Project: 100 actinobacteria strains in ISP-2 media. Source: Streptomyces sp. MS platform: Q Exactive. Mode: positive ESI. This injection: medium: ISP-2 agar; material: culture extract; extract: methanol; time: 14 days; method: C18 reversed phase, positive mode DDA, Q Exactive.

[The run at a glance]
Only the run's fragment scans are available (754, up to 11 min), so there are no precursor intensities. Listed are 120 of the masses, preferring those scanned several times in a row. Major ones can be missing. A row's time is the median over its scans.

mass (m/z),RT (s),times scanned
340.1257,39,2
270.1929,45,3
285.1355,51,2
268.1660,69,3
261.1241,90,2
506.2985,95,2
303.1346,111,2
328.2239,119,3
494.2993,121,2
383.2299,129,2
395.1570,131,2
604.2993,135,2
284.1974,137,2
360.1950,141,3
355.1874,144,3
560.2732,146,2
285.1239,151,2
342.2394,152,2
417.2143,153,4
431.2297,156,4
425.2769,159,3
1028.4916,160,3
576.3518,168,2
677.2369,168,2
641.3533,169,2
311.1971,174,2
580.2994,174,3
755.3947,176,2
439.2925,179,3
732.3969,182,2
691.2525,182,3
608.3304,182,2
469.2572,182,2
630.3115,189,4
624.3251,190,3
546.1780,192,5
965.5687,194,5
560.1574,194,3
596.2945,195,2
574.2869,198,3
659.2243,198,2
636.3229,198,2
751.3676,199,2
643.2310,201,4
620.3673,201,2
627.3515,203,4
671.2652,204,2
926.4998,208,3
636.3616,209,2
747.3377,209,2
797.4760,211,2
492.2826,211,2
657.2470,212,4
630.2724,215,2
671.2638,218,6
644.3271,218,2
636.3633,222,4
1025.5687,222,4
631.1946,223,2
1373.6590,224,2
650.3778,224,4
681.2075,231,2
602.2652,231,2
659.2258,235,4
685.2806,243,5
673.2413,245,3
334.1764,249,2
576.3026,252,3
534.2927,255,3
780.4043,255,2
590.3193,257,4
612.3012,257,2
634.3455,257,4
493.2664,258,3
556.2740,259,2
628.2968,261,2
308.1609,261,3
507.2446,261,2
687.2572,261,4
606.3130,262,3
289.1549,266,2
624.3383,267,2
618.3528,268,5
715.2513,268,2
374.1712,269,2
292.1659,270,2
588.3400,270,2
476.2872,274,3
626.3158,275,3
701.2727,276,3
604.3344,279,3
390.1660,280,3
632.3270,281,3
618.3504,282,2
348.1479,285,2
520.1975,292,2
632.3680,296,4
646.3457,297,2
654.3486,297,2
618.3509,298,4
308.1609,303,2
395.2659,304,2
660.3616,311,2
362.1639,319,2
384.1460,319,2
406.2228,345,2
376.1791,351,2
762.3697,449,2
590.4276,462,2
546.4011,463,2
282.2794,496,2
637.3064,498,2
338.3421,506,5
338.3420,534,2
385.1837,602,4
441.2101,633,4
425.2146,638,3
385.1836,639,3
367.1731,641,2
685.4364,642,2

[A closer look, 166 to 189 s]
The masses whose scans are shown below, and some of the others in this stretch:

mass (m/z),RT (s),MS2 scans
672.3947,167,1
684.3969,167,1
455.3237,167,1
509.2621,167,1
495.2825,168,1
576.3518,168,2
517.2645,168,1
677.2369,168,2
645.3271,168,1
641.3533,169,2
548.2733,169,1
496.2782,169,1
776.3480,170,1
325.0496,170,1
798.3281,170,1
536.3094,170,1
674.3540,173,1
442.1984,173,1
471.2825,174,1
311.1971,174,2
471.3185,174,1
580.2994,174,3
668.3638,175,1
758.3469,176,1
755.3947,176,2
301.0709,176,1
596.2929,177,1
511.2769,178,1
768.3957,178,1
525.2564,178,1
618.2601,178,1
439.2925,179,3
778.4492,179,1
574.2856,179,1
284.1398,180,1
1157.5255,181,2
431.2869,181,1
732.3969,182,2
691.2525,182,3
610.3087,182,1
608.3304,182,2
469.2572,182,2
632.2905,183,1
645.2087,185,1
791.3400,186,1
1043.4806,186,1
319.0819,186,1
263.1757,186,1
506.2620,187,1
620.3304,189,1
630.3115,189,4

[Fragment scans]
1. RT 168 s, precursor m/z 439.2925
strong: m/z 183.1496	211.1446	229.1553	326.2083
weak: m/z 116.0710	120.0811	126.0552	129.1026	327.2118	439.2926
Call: C22H39N4O5+; most likely C22H38N4O5 as [M+H]+. No structure assigned. Estimated probability 0.99. Likely class: Polypeptides.
Ranked candidates for C22H38N4O5 [M+H]+: 9% CC(C)CC(N)C(=O)N1CCCC1C(=O)N1CCCC1C(=O)NC(CC(C)C)C(=O)O; 7% CCC(C)C(N)C(=O)N1CCCC1C(=O)N1CCCC1C(=O)NC(CC(C)C)C(=O)O (in silico); 4% CCC(C)C(NC(=O)C1CCCN1C(=O)C1CCCN1C(=O)C(N)CC(C)C)C(=O)O (in silico); 4% CCC(C)C(N)C(=O)N1CCCC1C(=O)N1CCCC1C(=O)NC(C(=O)O)C(C)CC (in silico); 76% none of these
Assigned peaks: 116.0710: C5H10NO2+; 120.0811: C8H10N+; 126.0552: C6H8NO2+; 129.1026: C6H13N2O+; 183.1496: C10H19N2O+; 211.1446: C11H19N2O2+; 229.1553: C11H21N2O3+; 326.2083: C16H28N3O4+; 439.2926: C22H39N4O5+ precursor

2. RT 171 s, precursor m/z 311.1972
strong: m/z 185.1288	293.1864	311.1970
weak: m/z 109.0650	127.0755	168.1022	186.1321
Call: Best ion formula, uncertain: C16H27N2O4+. Estimated probability 0.80.
Assigned peaks: 109.0650: C7H9O+; 127.0755: C7H11O2+; 168.1022: C9H14NO2+; 185.1288: C9H17N2O2+; 293.1864: C16H25N2O3+; 311.1970: C16H27N2O4+ precursor

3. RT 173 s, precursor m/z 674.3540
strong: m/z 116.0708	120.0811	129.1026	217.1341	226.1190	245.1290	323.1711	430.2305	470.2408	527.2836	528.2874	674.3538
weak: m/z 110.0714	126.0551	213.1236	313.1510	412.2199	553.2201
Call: Likely CC(C)C(NC(=O)C(CO)NC(=O)C(CCC(N)=O)NC(=O)C1CCCN1C(=O)C1CCCN1C(=O)C(N)Cc1ccccc1)C(=O)O or a close isomer (C32H47N7O9, [M+H]+). Estimated probability 0.72. Likely class: Polypeptides.
Assigned peaks: 110.0714: C5H8N3+; 116.0708: C5H10NO2+; 120.0811: C8H10N+; 126.0551: C6H8NO2+; 129.1026: C6H13N2O+; 213.1236: C10H17N2O3+; 217.1341: C13H17N2O+; 226.1190: C10H16N3O3+; 245.1290: C14H17N2O2+; 412.2199: C18H30N5O6+; 430.2305: C18H32N5O7+; 674.3538: C32H48N7O9+ precursor

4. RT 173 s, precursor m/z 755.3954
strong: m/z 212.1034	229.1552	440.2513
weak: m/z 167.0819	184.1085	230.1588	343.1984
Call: C33H55N8O12+; most likely C33H54N8O12 as [M+H]+. No structure assigned. Estimated probability 0.94.
Assigned peaks: 167.0819: C8H11N2O2+; 184.1085: C8H14N3O2+; 212.1034: C9H14N3O3+; 229.1552: C11H21N2O3+

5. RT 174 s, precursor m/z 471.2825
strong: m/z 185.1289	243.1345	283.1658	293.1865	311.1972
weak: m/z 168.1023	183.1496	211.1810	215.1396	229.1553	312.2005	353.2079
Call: Best ion formula, uncertain: C22H39N4O7+. This scan alone may not settle the call. Estimated probability 0.66.
Assigned peaks: 168.1023: C9H14NO2+; 183.1496: C10H19N2O+; 185.1289: C9H17N2O2+; 211.1810: C12H23N2O+; 215.1396: C10H19N2O3+; 229.1553: C11H21N2O3+; 243.1345: C11H19N2O4+; 283.1658: C14H23N2O4+; 293.1865: C16H25N2O3+; 311.1972: C16H27N2O4+; 353.2079: C18H29N2O5+

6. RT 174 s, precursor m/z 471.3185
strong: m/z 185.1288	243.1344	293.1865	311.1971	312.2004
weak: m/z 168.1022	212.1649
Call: Formula candidates: C23H43N4O6+ 0.11; C21H48N2O7P+ 0.08.

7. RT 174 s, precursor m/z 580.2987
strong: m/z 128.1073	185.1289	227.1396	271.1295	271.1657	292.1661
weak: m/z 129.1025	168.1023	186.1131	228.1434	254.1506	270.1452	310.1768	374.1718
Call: Low-mass fragments fit 129.1025 C6H13N2O+, 128.1073 C7H14NO+.

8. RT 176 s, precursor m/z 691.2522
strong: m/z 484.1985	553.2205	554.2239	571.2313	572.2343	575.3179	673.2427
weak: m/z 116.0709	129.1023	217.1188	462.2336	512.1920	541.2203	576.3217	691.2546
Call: Losses from the precursor: H2O to 673.2427. Low-mass fragments fit 129.1023 C6H13N2O+. Formula candidates: C36H39N2O12+ 0.10.

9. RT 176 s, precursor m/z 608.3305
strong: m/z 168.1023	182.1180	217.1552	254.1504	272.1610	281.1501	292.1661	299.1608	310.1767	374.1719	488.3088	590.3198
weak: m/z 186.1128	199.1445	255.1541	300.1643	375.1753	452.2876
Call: Losses from the precursor: H2O to 590.3198.

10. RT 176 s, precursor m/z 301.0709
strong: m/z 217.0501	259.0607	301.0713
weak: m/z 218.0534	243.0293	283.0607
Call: The ion is C16H13O6+. Estimated probability 1.00.
Assigned peaks: 217.0501: C12H9O4+; 243.0293: C13H7O5+; 259.0607: C14H11O5+; 283.0607: C16H11O5+; 301.0713: C16H13O6+ precursor

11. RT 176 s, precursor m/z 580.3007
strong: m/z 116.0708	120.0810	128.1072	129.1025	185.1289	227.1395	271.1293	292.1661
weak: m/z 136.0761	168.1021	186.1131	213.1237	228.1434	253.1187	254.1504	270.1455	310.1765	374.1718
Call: Low-mass fragments fit 136.0761 C8H10NO+, 129.1025 C6H13N2O+, 128.1072 C7H14NO+, 120.0810 C8H10N+, 116.0708 C5H10NO2+.

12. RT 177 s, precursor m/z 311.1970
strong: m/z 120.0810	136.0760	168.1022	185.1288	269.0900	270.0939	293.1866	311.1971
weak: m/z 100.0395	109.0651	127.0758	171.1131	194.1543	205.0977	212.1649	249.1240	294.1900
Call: Best ion formula, uncertain: C16H27N2O4+. Estimated probability 0.80.
Assigned peaks: 100.0395: C4H6NO2+; 109.0651: C7H9O+; 120.0810: C8H10N+; 127.0758: C7H11O2+; 136.0760: C8H10NO+; 168.1022: C9H14NO2+; 171.1131: C8H15N2O2+; 185.1288: C9H17N2O2+; 194.1543: C12H20NO+; 212.1649: C12H22NO2+; 249.1240: C13H17N2O3+; 293.1866: C16H25N2O3+; 311.1971: C16H27N2O4+ precursor

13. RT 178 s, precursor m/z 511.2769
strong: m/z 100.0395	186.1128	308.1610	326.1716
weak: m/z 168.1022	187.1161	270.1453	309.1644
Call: Low-mass fragments fit 100.0395 C4H6NO2+. Formula candidates: C24H39N4O8+ 0.17.

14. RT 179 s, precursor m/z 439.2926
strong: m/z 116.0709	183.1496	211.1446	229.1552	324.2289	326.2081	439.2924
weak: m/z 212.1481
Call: C22H39N4O5+; most likely C22H38N4O5 as [M+H]+. No structure assigned. Estimated probability 0.97. Likely class: Polypeptides.
Ranked candidates for C22H38N4O5 [M+H]+: 7% CC(C)CC(N)C(=O)N1CCCC1C(=O)NC(CC(C)C)C(=O)N1CCCC1C(=O)O (in silico); 4% CCC(C)C(N)C(=O)N1CCCC1C(=O)NC(CC(C)C)C(=O)N1CCCC1C(=O)O (in silico); 3% CCC(C)C(NC(=O)C1CCCN1C(=O)C(N)CC(C)C)C(=O)N1CCCC1C(=O)O (in silico); 86% none of these
Assigned peaks: 116.0709: C5H10NO2+; 183.1496: C10H19N2O+; 211.1446: C11H19N2O2+; 229.1552: C11H21N2O3+; 324.2289: C17H30N3O3+; 326.2081: C16H28N3O4+; 439.2924: C22H39N4O5+ precursor

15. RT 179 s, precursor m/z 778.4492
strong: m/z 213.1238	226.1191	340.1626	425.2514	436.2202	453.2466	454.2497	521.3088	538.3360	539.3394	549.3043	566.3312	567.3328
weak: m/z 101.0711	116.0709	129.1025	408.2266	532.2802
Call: Tentatively CCC(C)C(NC(=O)C(CC(N)=O)NC(=O)C(CCC(N)=O)NC(=O)C1CCCN1C(=O)C(N)CC(C)C)C(=O)N1CCCC1C(=O)N1CCCC1C(=O)O or a related isomer (C36H59N9O10, [M+H]+). Estimated probability 0.51. Likely class: Polypeptides.
Ranked candidates for C36H59N9O10 [M+H]+: 24% CCC(C)C(NC(=O)C(CC(N)=O)NC(=O)C(CCC(N)=O)NC(=O)C1CCCN1C(=O)C(N)CC(C)C)C(=O)N1CCCC1C(=O)N1CCCC1C(=O)O; 76% none of these
Assigned peaks: 101.0711: C4H9N2O+; 116.0709: C5H10NO2+; 129.1025: C6H13N2O+; 213.1238: C10H17N2O3+; 226.1191: C10H16N3O3+; 436.2202: C20H30N5O6+

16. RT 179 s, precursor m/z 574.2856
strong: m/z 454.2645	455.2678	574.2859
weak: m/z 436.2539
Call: Best ion formula, uncertain: C28H40N5O8+. This scan alone may not settle the call. Estimated probability 0.64.
Assigned peaks: 436.2539: C21H34N5O5+; 454.2645: C21H36N5O6+; 574.2859: C28H40N5O8+ precursor

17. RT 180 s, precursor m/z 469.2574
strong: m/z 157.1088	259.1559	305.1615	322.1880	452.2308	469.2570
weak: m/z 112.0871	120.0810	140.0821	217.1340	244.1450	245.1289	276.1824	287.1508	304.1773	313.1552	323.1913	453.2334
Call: Tentatively Arg-Phe-Phe, NC(N)=NCCCC(N)C(=O)NC(Cc1ccccc1)C(=O)NC(Cc1ccccc1)C(=O)O or a related isomer (C24H32N6O4, [M+H]+). Estimated probability 0.52. Likely class: Polypeptides.
Ranked candidates for C24H32N6O4 [M+H]+: 39% Arg-Phe-Phe, NC(N)=NCCCC(N)C(=O)NC(Cc1ccccc1)C(=O)NC(Cc1ccccc1)C(=O)O; 5% Phe-Arg-Phe, NC(N)=NCCCC(NC(=O)C(N)Cc1ccccc1)C(=O)NC(Cc1ccccc1)C(=O)O; 56% none of these
Assigned peaks: 112.0871: C5H10N3+; 120.0810: C8H10N+; 140.0821: C6H10N3O+; 157.1088: C6H13N4O+; 217.1340: C13H17N2O+; 244.1450: C14H18N3O+; 245.1289: C14H17N2O2+; 259.1559: C14H19N4O+; 276.1824: C14H22N5O+; 287.1508: C15H19N4O2+; 304.1773: C15H22N5O2+; 305.1615: C15H21N4O3+; 313.1552: C18H21N2O3+; 322.1880: C15H24N5O3+; 452.2308: C24H30N5O4+; 469.2570: C24H33N6O4+ precursor

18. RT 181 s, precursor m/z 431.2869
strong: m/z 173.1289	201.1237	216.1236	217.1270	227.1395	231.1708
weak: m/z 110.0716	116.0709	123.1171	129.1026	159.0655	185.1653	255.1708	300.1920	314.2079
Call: Best ion formula, uncertain: C20H39N4O6+. Estimated probability 0.51.
Assigned peaks: 110.0716: C5H8N3+; 116.0709: C5H10NO2+; 123.1171: C9H15+; 129.1026: C6H13N2O+; 159.0655: C7H11O4+; 173.1289: C8H17N2O2+; 185.1653: C10H21N2O+; 201.1237: C9H17N2O3+; 216.1236: C10H18NO4+; 227.1395: C11H19N2O3+; 231.1708: C11H23N2O3+; 255.1708: C13H23N2O3+; 300.1920: C14H26N3O4+; 314.2079: C15H28N3O4+

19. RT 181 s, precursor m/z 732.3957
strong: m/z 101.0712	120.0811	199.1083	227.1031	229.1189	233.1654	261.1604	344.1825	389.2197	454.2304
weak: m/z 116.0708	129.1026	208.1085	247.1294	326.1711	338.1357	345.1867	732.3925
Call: C35H54N7O10+; most likely C35H53N7O10 as [M+H]+. No structure assigned. Estimated probability 0.92.
Assigned peaks: 101.0712: C4H9N2O+; 116.0708: C5H10NO2+; 120.0811: C8H10N+; 129.1026: C6H13N2O+; 199.1083: C9H15N2O3+; 208.1085: C10H14N3O2+; 233.1654: C14H21N2O+; 261.1604: C15H21N2O2+; 454.2304: C20H32N5O7+; 732.3925: C35H54N7O10+ precursor

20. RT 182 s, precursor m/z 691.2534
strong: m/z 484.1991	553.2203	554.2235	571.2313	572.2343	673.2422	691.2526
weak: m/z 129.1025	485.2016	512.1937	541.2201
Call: Formula C33H39FN2O13 ([M+H]+), rings plus double bonds: 15. No structure assigned.
Assigned peaks: 129.1025: C6H13N2O+; 673.2422: C33H38FN2O12+; 691.2526: C33H40FN2O13+ precursor

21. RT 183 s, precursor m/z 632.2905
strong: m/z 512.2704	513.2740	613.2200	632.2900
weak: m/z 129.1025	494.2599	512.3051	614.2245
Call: Best ion formula, uncertain: C34H42N5O5S+. Estimated probability 0.60.
Assigned peaks: 129.1025: C6H13N2O+; 632.2900: C34H42N5O5S+ precursor

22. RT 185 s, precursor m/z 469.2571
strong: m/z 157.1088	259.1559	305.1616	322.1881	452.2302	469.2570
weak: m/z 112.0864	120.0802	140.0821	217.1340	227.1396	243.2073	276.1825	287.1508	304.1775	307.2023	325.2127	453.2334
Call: Tentatively Arg-Phe-Phe, NC(N)=NCCCC(N)C(=O)NC(Cc1ccccc1)C(=O)NC(Cc1ccccc1)C(=O)O or a related isomer (C24H32N6O4, [M+H]+). Estimated probability 0.52.
Ranked candidates for C24H32N6O4 [M+H]+: 39% Arg-Phe-Phe, NC(N)=NCCCC(N)C(=O)NC(Cc1ccccc1)C(=O)NC(Cc1ccccc1)C(=O)O; 5% Phe-Arg-Phe, NC(N)=NCCCC(NC(=O)C(N)Cc1ccccc1)C(=O)NC(Cc1ccccc1)C(=O)O; 56% none of these
Assigned peaks: 112.0864: C5H10N3+; 120.0802: C8H10N+; 140.0821: C6H10N3O+; 157.1088: C6H13N4O+; 217.1340: C13H17N2O+; 227.1396: C11H19N2O3+; 243.2073: C13H27N2O2+; 259.1559: C14H19N4O+; 276.1825: C14H22N5O+; 287.1508: C15H19N4O2+; 304.1775: C15H22N5O2+; 305.1616: C15H21N4O3+; 307.2023: C17H27N2O3+; 322.1881: C15H24N5O3+; 452.2302: C24H30N5O4+; 469.2570: C24H33N6O4+ precursor

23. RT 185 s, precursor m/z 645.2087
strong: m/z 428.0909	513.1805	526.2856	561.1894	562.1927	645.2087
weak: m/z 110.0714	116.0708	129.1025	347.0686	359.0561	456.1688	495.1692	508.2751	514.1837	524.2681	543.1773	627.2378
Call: Low-mass fragments fit 129.1025 C6H13N2O+, 116.0708 C5H10NO2+.

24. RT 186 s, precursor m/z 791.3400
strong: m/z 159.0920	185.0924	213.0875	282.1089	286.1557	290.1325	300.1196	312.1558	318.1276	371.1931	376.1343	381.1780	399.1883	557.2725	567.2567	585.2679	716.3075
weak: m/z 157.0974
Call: Losses from the precursor: C2H5NO2 to 716.3075. Low-mass fragments fit 159.0920 C10H11N2+, 157.0974 C7H13N2O2+. Often a marker: 159.0920 (tryptophan immonium); isomers are possible.

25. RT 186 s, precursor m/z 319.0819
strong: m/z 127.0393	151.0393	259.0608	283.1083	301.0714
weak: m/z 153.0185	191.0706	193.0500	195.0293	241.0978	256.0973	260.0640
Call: C16H14O7, [M+H]+: Octoketide 4b or an isomer (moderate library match). Cc1cc(O)cc2c1C(=O)CC(O)(Cc1cc(=O)cc(O)o1)O2. (Organoheterocyclic compounds / Benzopyrans).
Assigned peaks: 127.0393: C6H7O3+; 151.0393: C8H7O3+; 153.0185: C7H5O4+; 191.0706: C11H11O3+; 193.0500: C10H9O4+; 195.0293: C9H7O5+; 259.0608: C14H11O5+; 301.0714: C16H13O6+

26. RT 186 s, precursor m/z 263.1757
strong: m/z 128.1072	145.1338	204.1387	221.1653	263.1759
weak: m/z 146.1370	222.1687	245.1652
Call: Likely N1-acetyl-N7-phenylacetyl cadaverine, CC(=O)NCCCCCNC(=O)Cc1ccccc1 (C15H22N2O2, [M+H]+). Estimated probability 0.80. Likely class: Benzene and substituted derivatives.
Ranked candidates for C15H22N2O2 [M+H]+: 80% N1-acetyl-N7-phenylacetyl cadaverine, CC(=O)NCCCCCNC(=O)Cc1ccccc1; 20% none of these
Assigned peaks: 128.1072: C7H14NO+ (*CCCCCNC(C)=O); 145.1338: C7H17N2O+ (*NCCCCCNC(C)=O); 204.1387: C13H18NO+ (*CCCCCNC(=O)Cc1ccccc1); 221.1653: C13H21N2O+; 245.1652: C15H21N2O+; 263.1759: C15H23N2O2+ precursor

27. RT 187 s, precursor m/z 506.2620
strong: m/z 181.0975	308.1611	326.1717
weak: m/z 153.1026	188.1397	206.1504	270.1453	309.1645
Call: Low-mass fragments fit 153.1026 C8H13N2O+. Formula candidates: C24H36N5O7+ 0.10.

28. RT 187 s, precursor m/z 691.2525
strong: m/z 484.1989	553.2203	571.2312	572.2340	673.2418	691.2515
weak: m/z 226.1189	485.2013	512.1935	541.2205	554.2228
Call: Losses from the precursor: H2O to 673.2418. Formula candidates: C36H39N2O12+ 0.08.

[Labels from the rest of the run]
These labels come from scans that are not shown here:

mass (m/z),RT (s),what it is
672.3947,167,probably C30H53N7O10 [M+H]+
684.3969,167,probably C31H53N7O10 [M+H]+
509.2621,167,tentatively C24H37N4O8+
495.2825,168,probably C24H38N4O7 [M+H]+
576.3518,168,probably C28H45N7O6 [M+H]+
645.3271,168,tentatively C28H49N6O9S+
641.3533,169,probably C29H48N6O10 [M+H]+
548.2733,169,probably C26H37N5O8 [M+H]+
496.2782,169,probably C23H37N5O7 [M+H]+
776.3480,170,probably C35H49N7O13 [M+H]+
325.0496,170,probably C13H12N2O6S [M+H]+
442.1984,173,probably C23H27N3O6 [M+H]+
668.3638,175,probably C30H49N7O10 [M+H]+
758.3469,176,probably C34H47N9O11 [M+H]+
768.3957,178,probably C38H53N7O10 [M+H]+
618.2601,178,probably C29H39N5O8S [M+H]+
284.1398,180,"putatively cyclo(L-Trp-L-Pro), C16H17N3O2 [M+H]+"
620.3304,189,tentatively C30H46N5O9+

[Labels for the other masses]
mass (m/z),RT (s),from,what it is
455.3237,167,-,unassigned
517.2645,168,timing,probably [M+Na]+ of the molecule that gives 495.2825 (C24H38N4O7)
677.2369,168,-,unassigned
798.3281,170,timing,probably [M+Na]+ of the molecule that gives 776.3480 (C35H49N7O13)
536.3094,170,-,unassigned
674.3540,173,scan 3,"likely CC(C)C(NC(=O)C(CO)NC(=O)C(CCC(N)=O)NC(=O)C1CCCN1C(=O)C1CCCN1C(=O)C(N)Cc1ccccc1)C(=O)O or an isomer, C32H47N7O9 [M+H]+"
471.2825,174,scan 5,tentatively C22H39N4O7+
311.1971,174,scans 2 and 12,tentatively C16H27N2O4+
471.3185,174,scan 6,unassigned
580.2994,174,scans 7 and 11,unassigned
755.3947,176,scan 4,probably C33H54N8O12 [M+H]+
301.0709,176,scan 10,C16H13O6+
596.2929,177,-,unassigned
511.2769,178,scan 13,unassigned
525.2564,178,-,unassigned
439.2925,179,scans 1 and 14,probably C22H38N4O5 [M+H]+
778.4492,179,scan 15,"tentatively CCC(C)C(NC(=O)C(CC(N)=O)NC(=O)C(CCC(N)=O)NC(=O)C1CCCN1C(=O)C(N)CC(C)C)C(=O)N1CCCC1C(=O)N1CCCC1C(=O)O or an isomer, C36H59N9O10 [M+H]+"
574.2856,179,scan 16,tentatively C28H40N5O8+
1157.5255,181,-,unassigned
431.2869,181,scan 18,tentatively C20H39N4O6+
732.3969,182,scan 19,probably C35H53N7O10 [M+H]+
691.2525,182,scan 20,probably C33H39FN2O13 [M+H]+
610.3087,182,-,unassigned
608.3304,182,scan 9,unassigned
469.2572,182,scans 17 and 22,"tentatively Arg-Phe-Phe or an isomer, C24H32N6O4 [M+H]+"
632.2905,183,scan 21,tentatively C34H42N5O5S+
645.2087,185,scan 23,unassigned
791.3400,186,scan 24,unassigned
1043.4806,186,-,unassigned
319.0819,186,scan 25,"tentatively Octoketide 4b or an isomer, C16H14O7 [M+H]+"
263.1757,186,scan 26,"likely N1-acetyl-N7-phenylacetyl cadaverine, C15H22N2O2 [M+H]+"
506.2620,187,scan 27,unassigned
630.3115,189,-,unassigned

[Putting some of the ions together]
- At 168 s, 2 masses probably come from one molecule, C24H38N4O7: 495.2825 [M+H]+ and 517.2645 [M+Na]+.
- At 170 s, 2 masses probably come from one molecule, C35H49N7O13: 776.3480 [M+H]+ and 798.3281 [M+Na]+.